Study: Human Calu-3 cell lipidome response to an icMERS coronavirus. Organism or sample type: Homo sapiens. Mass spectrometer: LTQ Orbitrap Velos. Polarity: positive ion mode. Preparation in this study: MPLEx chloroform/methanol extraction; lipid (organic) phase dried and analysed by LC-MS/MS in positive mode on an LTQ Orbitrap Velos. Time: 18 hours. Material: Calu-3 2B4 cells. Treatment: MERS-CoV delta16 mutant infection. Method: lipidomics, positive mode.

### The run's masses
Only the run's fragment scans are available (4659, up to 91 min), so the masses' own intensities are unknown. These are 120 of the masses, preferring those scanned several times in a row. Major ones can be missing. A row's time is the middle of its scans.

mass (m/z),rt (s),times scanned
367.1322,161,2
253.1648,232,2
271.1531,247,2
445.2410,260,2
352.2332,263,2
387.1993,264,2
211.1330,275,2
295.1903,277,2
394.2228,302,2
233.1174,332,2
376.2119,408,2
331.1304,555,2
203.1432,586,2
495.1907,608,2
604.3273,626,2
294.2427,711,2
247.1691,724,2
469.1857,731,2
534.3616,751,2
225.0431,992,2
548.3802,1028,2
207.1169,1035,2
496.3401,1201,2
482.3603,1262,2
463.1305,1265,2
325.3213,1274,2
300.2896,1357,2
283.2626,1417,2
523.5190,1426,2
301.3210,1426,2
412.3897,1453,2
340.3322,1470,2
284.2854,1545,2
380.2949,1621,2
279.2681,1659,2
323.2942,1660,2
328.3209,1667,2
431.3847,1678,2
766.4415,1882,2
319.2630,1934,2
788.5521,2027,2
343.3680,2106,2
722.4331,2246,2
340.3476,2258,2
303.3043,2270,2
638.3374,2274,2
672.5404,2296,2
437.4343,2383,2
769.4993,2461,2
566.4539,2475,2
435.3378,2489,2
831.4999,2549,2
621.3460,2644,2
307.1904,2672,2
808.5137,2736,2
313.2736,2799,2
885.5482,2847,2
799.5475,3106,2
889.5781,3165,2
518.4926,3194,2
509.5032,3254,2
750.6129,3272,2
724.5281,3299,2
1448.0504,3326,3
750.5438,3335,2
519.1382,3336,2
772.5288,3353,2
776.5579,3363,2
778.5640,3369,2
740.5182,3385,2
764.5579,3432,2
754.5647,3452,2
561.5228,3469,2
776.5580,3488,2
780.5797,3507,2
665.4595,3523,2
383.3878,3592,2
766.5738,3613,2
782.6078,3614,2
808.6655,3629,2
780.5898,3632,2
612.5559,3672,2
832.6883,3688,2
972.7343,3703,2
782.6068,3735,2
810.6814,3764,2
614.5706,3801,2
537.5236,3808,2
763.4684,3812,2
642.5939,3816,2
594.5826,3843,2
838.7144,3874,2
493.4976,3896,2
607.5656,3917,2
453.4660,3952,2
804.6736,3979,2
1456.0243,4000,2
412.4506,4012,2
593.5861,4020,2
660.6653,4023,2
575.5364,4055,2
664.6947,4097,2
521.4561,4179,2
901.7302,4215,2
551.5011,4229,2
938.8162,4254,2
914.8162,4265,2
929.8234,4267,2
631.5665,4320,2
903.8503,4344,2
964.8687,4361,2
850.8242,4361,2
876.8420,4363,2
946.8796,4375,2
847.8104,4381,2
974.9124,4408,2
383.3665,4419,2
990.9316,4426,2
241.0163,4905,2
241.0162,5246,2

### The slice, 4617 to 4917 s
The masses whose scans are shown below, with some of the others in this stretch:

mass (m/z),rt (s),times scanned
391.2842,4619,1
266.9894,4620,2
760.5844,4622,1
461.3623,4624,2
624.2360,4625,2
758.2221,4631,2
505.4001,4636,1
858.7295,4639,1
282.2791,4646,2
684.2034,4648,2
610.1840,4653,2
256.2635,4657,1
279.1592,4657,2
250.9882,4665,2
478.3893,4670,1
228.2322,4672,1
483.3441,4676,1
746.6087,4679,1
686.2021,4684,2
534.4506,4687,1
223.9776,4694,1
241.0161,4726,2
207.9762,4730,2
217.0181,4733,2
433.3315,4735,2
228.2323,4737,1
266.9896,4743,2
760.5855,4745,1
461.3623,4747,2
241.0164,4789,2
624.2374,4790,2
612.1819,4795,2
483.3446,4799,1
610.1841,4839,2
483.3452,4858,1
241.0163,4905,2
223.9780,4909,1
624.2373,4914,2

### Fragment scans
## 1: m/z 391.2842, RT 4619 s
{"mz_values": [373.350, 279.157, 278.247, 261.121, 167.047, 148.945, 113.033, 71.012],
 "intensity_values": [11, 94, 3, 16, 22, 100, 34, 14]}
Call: Tentative composition C24H39O4+. Much of the strong signal is not assigned to this ion.

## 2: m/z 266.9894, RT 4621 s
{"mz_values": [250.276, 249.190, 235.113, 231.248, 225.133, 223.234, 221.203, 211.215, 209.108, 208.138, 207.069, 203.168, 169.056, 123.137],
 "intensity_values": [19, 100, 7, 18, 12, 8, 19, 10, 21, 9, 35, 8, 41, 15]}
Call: Likely inorganic or metal-containing ion. A better scan would help confirm this.

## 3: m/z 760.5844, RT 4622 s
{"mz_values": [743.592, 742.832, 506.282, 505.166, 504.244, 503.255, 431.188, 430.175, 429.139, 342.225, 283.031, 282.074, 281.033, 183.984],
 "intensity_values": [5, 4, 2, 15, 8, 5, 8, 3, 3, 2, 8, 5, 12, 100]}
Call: Tentative composition C42H83NO8P+. A better scan would help confirm this. Much of the strong signal is not assigned to this ion.

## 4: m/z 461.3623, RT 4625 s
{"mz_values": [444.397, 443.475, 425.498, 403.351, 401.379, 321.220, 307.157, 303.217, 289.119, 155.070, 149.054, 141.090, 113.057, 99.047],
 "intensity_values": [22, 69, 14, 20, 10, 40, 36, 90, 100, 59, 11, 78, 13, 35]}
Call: Tentative composition C29H49O4+. A better scan would help confirm this. Much of the strong signal is not assigned to this ion.

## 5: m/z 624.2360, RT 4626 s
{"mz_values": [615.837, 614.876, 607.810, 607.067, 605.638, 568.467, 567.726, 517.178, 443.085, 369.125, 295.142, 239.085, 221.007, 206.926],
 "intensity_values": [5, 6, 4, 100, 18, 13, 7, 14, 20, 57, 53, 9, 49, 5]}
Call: Likely siloxane background ion. A better scan would help confirm this.

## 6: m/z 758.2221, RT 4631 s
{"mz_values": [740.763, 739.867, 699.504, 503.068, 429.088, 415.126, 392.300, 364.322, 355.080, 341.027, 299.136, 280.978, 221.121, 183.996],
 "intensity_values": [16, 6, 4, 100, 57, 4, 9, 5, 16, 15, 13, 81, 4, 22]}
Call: Likely siloxane background ion. A better scan would help confirm this.

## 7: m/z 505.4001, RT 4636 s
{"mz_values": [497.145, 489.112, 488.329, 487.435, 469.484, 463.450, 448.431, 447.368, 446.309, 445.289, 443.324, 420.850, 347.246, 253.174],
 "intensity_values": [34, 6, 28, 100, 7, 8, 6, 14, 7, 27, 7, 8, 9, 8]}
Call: Tentative composition C30H53N2O4+. A better scan would help confirm this.

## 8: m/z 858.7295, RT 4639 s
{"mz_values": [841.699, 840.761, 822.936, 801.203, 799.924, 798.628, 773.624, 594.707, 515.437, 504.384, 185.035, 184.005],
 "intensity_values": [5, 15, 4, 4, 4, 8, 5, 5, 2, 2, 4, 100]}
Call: Tentative composition C50H101NO7P+. Another ion of the same compound would help confirm this. Much of the strong signal is not assigned to this ion.

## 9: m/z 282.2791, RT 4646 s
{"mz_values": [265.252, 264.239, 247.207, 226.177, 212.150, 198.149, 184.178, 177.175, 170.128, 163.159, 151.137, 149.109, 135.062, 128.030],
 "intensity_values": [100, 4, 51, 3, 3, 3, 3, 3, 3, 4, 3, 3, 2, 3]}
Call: Composition C18H36NO+; not identified further.

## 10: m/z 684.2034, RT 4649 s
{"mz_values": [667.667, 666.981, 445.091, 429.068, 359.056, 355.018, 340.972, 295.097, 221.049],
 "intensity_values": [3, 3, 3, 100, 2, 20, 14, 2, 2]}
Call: Likely siloxane background ion. A better scan would help confirm this.

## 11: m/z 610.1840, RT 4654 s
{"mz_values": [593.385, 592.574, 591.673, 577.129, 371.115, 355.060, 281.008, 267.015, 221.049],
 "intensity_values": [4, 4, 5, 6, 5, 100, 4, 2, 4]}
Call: Likely siloxane background ion. A better scan would help confirm this.

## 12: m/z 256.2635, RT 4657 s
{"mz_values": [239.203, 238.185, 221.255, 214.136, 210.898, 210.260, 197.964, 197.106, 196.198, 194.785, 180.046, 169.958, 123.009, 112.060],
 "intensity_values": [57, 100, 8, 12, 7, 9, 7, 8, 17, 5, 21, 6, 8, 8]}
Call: Tentative composition C16H34NO+.

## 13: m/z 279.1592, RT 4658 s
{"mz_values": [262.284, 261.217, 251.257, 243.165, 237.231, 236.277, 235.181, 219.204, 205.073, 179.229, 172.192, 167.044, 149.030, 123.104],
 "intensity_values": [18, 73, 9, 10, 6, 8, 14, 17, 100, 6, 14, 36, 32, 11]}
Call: Composition C16H23O4+; not identified further. A better scan would help confirm this. Much of the strong signal is not assigned to this ion.

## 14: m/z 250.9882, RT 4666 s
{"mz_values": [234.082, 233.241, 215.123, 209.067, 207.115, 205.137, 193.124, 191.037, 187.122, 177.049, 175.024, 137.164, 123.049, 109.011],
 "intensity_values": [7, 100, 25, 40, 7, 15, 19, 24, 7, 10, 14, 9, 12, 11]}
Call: Likely inorganic or metal-containing ion. A better scan would help confirm this.

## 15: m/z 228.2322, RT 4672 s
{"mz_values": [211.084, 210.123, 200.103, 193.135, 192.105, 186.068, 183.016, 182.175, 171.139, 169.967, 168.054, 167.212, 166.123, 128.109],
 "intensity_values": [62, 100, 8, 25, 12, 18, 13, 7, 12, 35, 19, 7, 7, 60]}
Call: Tentative composition C14H30NO+. A better scan would help confirm this. Much of the strong signal is not assigned to this ion.

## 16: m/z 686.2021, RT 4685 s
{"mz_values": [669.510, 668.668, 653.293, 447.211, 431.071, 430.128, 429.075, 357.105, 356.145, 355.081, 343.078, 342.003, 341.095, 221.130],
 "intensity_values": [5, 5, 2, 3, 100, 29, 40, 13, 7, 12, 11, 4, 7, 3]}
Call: Likely siloxane background ion. A better scan would help confirm this.

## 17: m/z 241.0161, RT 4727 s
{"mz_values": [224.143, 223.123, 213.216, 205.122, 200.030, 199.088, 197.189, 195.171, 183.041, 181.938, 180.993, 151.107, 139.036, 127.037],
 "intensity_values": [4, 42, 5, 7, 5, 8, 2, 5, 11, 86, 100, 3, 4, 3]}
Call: Likely inorganic or metal-containing ion. A better scan would help confirm this.

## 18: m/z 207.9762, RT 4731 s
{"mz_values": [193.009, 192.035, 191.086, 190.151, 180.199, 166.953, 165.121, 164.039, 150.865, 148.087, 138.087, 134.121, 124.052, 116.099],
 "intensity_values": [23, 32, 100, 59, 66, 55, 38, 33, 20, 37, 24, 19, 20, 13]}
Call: No annotation.

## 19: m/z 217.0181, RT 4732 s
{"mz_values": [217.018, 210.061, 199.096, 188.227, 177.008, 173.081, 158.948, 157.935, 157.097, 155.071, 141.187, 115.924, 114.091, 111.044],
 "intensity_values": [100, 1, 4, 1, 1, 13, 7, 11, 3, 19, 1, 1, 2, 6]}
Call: Fragments with one fitting formula: 111.044 C6H7O2+.

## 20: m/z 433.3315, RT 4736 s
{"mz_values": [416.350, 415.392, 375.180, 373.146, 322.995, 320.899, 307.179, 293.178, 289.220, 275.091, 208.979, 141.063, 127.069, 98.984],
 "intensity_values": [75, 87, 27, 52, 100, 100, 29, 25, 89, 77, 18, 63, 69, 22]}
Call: Tentative composition C27H45O4+. A better scan would help confirm this. Much of the strong signal is not assigned to this ion.

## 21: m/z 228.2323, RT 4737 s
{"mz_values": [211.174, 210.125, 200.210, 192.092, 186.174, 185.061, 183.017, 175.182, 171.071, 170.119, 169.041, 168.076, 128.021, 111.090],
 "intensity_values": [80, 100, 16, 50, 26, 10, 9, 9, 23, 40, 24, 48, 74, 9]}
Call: Tentative composition C14H30NO+. Much of the strong signal is not assigned to this ion.

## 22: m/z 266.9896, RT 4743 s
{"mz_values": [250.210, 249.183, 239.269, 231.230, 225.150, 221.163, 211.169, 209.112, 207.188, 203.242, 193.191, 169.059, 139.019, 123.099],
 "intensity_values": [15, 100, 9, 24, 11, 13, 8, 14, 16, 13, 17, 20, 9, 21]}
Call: Likely inorganic or metal-containing ion. A better scan would help confirm this.

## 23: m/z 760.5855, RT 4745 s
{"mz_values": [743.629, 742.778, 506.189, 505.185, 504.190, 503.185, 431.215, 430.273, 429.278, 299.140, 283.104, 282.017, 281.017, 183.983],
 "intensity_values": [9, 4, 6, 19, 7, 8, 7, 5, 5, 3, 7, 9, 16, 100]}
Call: Composition C42H83NO8P+; not identified further. A better scan would help confirm this. Much of the strong signal is not assigned to this ion.

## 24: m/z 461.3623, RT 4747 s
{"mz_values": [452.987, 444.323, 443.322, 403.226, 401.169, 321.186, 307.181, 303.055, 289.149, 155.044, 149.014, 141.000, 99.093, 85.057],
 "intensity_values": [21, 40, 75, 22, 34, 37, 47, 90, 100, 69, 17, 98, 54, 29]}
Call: Tentative composition C29H49O4+. A better scan would help confirm this. Much of the strong signal is not assigned to this ion.

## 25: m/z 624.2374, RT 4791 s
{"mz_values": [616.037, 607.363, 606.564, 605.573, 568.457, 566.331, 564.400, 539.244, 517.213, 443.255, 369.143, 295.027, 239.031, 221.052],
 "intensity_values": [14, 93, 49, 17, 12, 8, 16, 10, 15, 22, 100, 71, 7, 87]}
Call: Likely siloxane background ion. A better scan would help confirm this.

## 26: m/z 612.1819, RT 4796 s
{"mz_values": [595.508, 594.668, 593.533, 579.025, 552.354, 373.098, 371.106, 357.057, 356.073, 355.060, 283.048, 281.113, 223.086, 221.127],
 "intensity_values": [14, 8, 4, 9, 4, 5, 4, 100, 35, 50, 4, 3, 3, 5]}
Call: Tentative formulas, best first: C29H30N3O12+ 0.14.

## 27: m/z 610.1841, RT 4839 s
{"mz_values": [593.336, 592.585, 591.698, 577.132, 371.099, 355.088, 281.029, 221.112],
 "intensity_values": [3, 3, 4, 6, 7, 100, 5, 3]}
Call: Likely siloxane background ion. A better scan would help confirm this.

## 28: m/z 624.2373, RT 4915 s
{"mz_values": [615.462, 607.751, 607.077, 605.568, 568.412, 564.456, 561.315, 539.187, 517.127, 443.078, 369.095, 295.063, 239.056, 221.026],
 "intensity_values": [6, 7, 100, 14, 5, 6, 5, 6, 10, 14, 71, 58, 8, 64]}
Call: Likely siloxane background ion. A better scan would help confirm this.

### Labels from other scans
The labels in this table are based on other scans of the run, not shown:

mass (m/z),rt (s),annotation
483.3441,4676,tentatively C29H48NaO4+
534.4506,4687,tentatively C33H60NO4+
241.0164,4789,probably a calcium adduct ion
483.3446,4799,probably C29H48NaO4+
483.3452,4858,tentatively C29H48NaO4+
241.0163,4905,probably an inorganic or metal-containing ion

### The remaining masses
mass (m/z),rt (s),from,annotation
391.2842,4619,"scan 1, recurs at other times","tentatively C24H39O4+ (the spectrum may be mixed) (perhaps background, or a peak's tail)"
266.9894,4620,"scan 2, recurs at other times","probably an inorganic or metal-containing ion (perhaps background, or a peak's tail)"
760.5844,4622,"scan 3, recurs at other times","tentatively C42H83NO8P+ (the spectrum may be mixed) (perhaps background, or a peak's tail)"
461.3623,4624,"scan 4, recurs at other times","tentatively C29H49O4+ (the spectrum may be mixed) (perhaps background, or a peak's tail)"
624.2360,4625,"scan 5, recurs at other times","probably a siloxane background ion (perhaps background, or a peak's tail)"
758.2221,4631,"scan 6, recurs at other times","probably a siloxane background ion (perhaps background, or a peak's tail)"
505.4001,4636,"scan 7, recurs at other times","tentatively C30H53N2O4+ (perhaps background, or a peak's tail)"
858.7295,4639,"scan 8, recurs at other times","tentatively C50H101NO7P+ (the spectrum may be mixed) (perhaps background, or a peak's tail)"
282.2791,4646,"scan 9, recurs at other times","probably C18H36NO+ (perhaps background, or a peak's tail)"
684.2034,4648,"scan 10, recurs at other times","probably a siloxane background ion (perhaps background, or a peak's tail)"
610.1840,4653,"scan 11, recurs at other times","probably a siloxane background ion (perhaps background, or a peak's tail)"
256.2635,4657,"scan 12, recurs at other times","tentatively C16H34NO+ (perhaps background, or a peak's tail)"
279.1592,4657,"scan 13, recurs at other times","probably C16H23O4+ (the spectrum may be mixed) (perhaps background, or a peak's tail)"
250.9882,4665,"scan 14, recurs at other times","probably an inorganic or metal-containing ion (perhaps background, or a peak's tail)"
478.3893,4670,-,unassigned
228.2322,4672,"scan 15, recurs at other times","tentatively C14H30NO+ (the spectrum may be mixed) (perhaps background, or a peak's tail)"
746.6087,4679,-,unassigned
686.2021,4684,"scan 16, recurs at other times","probably a siloxane background ion (perhaps background, or a peak's tail)"
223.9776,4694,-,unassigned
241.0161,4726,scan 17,probably an inorganic or metal-containing ion
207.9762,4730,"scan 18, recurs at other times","unassigned (perhaps background, or a peak's tail)"
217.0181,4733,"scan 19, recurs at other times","unassigned (perhaps background, or a peak's tail)"
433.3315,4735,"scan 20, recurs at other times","tentatively C27H45O4+ (the spectrum may be mixed) (perhaps background, or a peak's tail)"
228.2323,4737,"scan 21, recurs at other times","tentatively C14H30NO+ (the spectrum may be mixed) (perhaps background, or a peak's tail)"
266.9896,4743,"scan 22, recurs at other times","probably an inorganic or metal-containing ion (perhaps background, or a peak's tail)"
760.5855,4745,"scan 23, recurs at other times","probably C42H83NO8P+ (the spectrum may be mixed) (perhaps background, or a peak's tail)"
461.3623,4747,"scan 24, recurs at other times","tentatively C29H49O4+ (the spectrum may be mixed) (perhaps background, or a peak's tail)"
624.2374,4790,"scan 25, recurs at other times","probably a siloxane background ion (perhaps background, or a peak's tail)"
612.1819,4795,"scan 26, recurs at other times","unassigned (perhaps background, or a peak's tail)"
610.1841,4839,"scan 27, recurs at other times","probably a siloxane background ion (perhaps background, or a peak's tail)"
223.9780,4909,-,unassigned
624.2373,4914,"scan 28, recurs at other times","probably a siloxane background ion (perhaps background, or a peak's tail)"